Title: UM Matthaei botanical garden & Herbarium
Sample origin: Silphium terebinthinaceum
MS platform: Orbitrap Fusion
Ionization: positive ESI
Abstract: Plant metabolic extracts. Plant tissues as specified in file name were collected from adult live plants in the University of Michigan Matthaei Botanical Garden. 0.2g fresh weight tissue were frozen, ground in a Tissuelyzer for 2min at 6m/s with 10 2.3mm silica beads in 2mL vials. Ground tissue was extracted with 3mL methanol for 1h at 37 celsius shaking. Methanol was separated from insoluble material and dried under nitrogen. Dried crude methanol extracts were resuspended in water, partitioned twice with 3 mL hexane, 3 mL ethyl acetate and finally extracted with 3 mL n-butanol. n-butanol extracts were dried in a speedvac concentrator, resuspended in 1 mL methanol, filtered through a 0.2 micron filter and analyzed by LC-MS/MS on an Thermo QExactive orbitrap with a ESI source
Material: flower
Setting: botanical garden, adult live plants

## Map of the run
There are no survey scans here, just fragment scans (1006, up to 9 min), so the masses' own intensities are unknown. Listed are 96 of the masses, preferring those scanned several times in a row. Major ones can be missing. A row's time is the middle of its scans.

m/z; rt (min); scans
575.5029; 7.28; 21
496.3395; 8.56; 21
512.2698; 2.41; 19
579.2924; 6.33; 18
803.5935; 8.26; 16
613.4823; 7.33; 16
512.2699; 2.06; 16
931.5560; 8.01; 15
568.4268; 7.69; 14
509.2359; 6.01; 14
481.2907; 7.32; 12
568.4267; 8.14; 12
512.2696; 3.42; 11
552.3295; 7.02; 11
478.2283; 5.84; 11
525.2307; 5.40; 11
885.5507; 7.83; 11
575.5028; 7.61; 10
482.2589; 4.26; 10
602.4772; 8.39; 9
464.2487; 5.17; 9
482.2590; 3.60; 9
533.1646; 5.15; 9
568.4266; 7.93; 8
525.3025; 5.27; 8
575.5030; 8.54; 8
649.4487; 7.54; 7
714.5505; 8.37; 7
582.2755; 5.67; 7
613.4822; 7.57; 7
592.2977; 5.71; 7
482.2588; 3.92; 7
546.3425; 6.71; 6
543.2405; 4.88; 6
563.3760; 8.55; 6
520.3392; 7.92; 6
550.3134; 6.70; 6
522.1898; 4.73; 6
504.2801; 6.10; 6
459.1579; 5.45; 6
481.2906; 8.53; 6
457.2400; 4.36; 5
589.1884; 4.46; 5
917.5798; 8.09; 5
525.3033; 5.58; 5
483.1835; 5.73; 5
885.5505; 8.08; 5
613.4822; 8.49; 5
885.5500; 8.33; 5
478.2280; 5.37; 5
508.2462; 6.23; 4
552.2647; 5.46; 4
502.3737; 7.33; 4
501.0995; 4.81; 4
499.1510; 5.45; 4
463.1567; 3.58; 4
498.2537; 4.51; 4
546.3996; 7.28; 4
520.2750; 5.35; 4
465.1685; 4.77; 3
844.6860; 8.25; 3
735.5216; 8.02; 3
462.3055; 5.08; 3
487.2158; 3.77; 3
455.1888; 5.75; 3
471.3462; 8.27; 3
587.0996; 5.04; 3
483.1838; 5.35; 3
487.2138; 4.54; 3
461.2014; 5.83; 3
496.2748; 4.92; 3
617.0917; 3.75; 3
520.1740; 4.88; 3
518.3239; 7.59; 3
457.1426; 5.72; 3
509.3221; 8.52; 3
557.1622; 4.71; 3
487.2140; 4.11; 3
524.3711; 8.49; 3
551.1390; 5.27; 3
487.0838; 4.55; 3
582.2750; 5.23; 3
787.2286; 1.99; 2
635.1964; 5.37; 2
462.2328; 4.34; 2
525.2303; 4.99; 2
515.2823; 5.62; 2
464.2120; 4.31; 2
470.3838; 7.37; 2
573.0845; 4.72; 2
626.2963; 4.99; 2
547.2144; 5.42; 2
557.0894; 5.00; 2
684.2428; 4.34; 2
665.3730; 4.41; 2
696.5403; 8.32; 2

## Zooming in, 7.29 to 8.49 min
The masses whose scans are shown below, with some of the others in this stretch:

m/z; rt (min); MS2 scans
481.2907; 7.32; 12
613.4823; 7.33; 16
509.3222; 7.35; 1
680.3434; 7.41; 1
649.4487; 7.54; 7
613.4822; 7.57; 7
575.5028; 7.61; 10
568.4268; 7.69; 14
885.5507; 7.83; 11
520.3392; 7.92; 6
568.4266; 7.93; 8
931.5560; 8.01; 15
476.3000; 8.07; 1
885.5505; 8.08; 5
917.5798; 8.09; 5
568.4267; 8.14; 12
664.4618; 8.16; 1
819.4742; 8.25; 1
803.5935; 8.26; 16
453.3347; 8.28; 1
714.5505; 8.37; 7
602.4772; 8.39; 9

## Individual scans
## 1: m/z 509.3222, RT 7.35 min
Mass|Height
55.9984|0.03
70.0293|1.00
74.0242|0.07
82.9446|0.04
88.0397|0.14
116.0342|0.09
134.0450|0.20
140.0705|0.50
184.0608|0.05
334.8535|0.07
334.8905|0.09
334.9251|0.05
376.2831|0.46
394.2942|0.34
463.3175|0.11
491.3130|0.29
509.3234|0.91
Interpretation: Ion C27H45N2O7+, likely [M+H]+ of C27H44N2O7; structure open. Likely class: Carboxylic acids and derivatives.
Annotated peaks:
  70.0293: C3H4NO+
  74.0242: C2H4NO2+
  88.0397: C3H6NO2+
  116.0342: C4H6NO3+
  134.0450: C4H8NO4+
  140.0705: C7H10NO2+
  184.0608: C8H10NO4+
  394.2942: C23H40NO4+
  463.3175: C26H43N2O5+ (loss of CH2O2)
  509.3234: C27H45N2O7+ (precursor)

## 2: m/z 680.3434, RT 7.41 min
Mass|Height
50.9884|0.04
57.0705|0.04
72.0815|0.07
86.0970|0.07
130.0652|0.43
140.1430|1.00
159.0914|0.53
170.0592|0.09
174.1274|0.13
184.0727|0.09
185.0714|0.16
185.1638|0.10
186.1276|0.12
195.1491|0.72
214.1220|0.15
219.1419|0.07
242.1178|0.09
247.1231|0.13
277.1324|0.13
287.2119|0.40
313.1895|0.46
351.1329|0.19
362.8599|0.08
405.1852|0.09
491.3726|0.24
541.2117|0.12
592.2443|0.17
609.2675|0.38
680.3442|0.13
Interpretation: Tentative composition C39H46N5O6+.
Annotated peaks:
  57.0705: C4H9+
  72.0815: C4H10N+
  86.0970: C5H12N+
  130.0652: C9H8N+
  140.1430: C9H18N+
  159.0914: C10H11N2+
  170.0592: C11H8NO+
  174.1274: C12H16N+
  185.0714: C11H9N2O+
  186.1276: C13H16N+
  195.1491: C11H19N2O+
  214.1220: C14H16NO+
  242.1178: C15H16NO2+
  247.1231: C17H15N2+
  287.2119: C18H27N2O+
  313.1895: C17H23N5O+•
  351.1329: C20H19N2O4+
  405.1852: C29H25O2+
  592.2443: C35H34N3O6+ (loss of C4H12N2)
  680.3442: C39H46N5O6+ (precursor)

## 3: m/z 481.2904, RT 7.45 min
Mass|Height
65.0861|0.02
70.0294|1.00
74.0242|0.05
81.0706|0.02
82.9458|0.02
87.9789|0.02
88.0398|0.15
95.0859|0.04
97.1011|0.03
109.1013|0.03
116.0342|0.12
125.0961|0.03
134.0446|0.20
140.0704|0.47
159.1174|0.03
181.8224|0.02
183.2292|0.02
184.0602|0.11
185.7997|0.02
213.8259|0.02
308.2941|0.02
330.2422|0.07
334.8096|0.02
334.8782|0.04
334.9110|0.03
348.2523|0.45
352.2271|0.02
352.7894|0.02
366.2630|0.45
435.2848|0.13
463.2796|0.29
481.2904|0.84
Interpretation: Ion C25H41N2O7+, likely [M+H]+ of C25H40N2O7; structure open. Likely class: Carboxylic acids and derivatives.
Annotated peaks:
  70.0294: C3H4NO+
  74.0242: C2H4NO2+
  88.0398: C3H6NO2+
  95.0859: C7H11+
  116.0342: C4H6NO3+
  134.0446: C4H8NO4+
  140.0704: C7H10NO2+
  184.0602: C8H10NO4+
  330.2422: C21H32NO2+
  348.2523: C21H34NO3+
  366.2630: C21H36NO4+
  435.2848: C24H39N2O5+ (loss of CH2O2)
  463.2796: C25H39N2O6+ (loss of H2O)
  481.2904: C25H41N2O7+ (precursor)

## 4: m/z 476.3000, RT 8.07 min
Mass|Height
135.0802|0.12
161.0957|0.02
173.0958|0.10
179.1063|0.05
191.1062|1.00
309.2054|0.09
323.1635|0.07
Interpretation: Ion formula C27H42NO6+; adduct and structure open. Likely class: Benzene and substituted derivatives.
Annotated peaks:
  135.0802: C9H11O+
  173.0958: C12H13O+
  179.1063: C11H15O2+
  191.1062: C12H15O2+
  309.2054: C18H29O4+

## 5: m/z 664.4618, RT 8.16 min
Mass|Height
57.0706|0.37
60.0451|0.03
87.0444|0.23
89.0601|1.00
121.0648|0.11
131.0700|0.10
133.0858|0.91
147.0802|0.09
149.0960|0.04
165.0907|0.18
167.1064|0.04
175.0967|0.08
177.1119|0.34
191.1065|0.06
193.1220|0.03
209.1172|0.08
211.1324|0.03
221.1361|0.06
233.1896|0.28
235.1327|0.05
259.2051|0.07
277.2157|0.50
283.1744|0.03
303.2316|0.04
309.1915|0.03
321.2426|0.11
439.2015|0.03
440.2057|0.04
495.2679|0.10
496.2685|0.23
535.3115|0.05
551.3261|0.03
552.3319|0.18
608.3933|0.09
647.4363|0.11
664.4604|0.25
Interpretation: Ion C34H66NO11+, likely [M+NH4]+ of C34H62O11; structure open.
Possible structures for C34H62O11 [M+NH4]+ (probability):
  Oxtoxynol-10, CC(C)(C)CC(C)(C)c1ccc(OCCOCCOCCOCCOCCOCCOCCOCCOCCOCCO)cc1: 0.48
  CCCCCCCCc1ccc(OCCOCCOCCOCCOCCOCCOCCOCCOCCOCCO)cc1: 0.10
  none of these: 0.42
Annotated peaks:
  57.0706: C4H9+
  87.0444: C4H7O2+
  89.0601: C4H9O2+
  121.0648: C8H9O+
  131.0700: C6H11O3+
  133.0858: C6H13O3+
  147.0802: C10H11O+
  149.0960: C10H13O+
  165.0907: C10H13O2+
  167.1064: C10H15O2+
  175.0967: C8H15O4+
  177.1119: C8H17O4+
  191.1065: C12H15O2+
  209.1172: C12H17O3+
  233.1896: C16H25O+
  235.1327: C14H19O3+
  259.2051: C18H27O+
  277.2157: C18H29O2+
  303.2316: C20H31O2+
  321.2426: C20H33O3+
  535.3115: C26H47O11+
  647.4363: C34H63O11+ (loss of NH3)
  664.4604: C34H66NO11+ (precursor)

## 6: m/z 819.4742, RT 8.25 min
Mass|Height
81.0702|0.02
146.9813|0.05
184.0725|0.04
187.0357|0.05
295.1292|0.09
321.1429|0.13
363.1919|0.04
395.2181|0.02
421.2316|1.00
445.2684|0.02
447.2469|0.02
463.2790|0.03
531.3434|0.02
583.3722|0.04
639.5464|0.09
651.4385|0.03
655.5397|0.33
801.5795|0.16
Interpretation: Tentative composition C36H78NaO14P2+.
Annotated peaks:
  321.1429: C12H27NaO6P+
  421.2316: C18H39NaO7P+

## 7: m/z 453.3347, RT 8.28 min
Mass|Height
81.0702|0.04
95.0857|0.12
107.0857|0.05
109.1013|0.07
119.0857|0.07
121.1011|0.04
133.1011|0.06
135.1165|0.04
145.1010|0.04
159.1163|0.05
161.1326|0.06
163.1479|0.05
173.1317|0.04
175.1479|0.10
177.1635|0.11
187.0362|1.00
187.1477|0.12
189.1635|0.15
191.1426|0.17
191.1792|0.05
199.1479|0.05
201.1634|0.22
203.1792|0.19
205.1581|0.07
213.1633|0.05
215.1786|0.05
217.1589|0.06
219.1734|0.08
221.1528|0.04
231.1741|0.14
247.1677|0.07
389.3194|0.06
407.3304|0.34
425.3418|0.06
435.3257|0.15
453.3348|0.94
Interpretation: Tentative composition C30H45O3+.
Annotated peaks:
  81.0702: C6H9+
  95.0857: C7H11+
  107.0857: C8H11+
  109.1013: C8H13+
  119.0857: C9H11+
  121.1011: C9H13+
  133.1011: C10H13+
  159.1163: C12H15+
  161.1326: C12H17+
  163.1479: C12H19+
  173.1317: C13H17+
  175.1479: C13H19+
  177.1635: C13H21+
  187.1477: C14H19+
  189.1635: C14H21+
  191.1426: C13H19O+
  191.1792: C14H23+
  199.1479: C15H19+
  201.1634: C15H21+
  203.1792: C15H23+
  205.1581: C14H21O+
  213.1633: C16H21+
  215.1786: C16H23+
  217.1589: C15H21O+
  219.1734: C15H23O+
  231.1741: C16H23O+
  389.3194: C29H41+ (loss of CH2O2 + H2O)
  407.3304: C29H43O+ (loss of CH2O2)
  425.3418: C29H45O2+ (loss of CO)
  435.3257: C30H43O2+ (loss of H2O)
  453.3348: C30H45O3+ (precursor)

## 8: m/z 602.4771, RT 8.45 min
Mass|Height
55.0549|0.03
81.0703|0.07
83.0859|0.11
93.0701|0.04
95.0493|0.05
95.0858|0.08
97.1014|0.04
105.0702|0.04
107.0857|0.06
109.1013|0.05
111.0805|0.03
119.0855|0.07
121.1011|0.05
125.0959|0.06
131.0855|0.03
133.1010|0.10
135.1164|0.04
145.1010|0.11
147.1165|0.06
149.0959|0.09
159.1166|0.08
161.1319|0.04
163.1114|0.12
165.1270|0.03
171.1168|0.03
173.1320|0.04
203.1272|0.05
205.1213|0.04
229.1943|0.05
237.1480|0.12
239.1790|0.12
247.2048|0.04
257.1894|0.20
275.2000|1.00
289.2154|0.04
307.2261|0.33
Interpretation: Tentative composition C37H64NO5+.
Annotated peaks:
  81.0703: C6H9+
  83.0859: C6H11+
  93.0701: C7H9+
  95.0493: C6H7O+
  95.0858: C7H11+
  105.0702: C8H9+
  107.0857: C8H11+
  109.1013: C8H13+
  119.0855: C9H11+
  121.1011: C9H13+
  125.0959: C8H13O+
  133.1010: C10H13+
  135.1164: C10H15+
  145.1010: C11H13+
  147.1165: C11H15+
  149.0959: C10H13O+
  159.1166: C12H15+
  163.1114: C11H15O+
  173.1320: C13H17+
  203.1272: C10H19O4+
  229.1943: C17H25+
  237.1480: C14H21O3+
  239.1790: C18H23+
  257.1894: C18H25O+
  275.2000: C18H27O2+
  307.2261: C19H31O3+

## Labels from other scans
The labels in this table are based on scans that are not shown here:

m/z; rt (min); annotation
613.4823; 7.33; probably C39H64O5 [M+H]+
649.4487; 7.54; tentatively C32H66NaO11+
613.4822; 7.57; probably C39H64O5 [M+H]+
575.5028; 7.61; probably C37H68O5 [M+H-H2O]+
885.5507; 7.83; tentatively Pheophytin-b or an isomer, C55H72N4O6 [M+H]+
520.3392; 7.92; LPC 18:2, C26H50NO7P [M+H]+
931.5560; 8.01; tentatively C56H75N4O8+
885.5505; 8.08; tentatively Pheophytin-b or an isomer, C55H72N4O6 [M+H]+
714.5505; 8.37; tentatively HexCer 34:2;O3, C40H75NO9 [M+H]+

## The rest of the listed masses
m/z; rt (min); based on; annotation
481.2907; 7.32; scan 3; probably C25H40N2O7 [M+H]+
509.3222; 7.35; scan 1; probably C27H44N2O7 [M+H]+
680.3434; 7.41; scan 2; tentatively C39H46N5O6+
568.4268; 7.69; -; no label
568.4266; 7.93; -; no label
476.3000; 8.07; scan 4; C27H42NO6+
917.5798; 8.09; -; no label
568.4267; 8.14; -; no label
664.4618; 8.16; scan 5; probably C34H62O11 [M+NH4]+
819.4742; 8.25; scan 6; tentatively C36H78NaO14P2+
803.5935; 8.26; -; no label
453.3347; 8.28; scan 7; tentatively C30H45O3+
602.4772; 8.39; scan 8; tentatively C37H64NO5+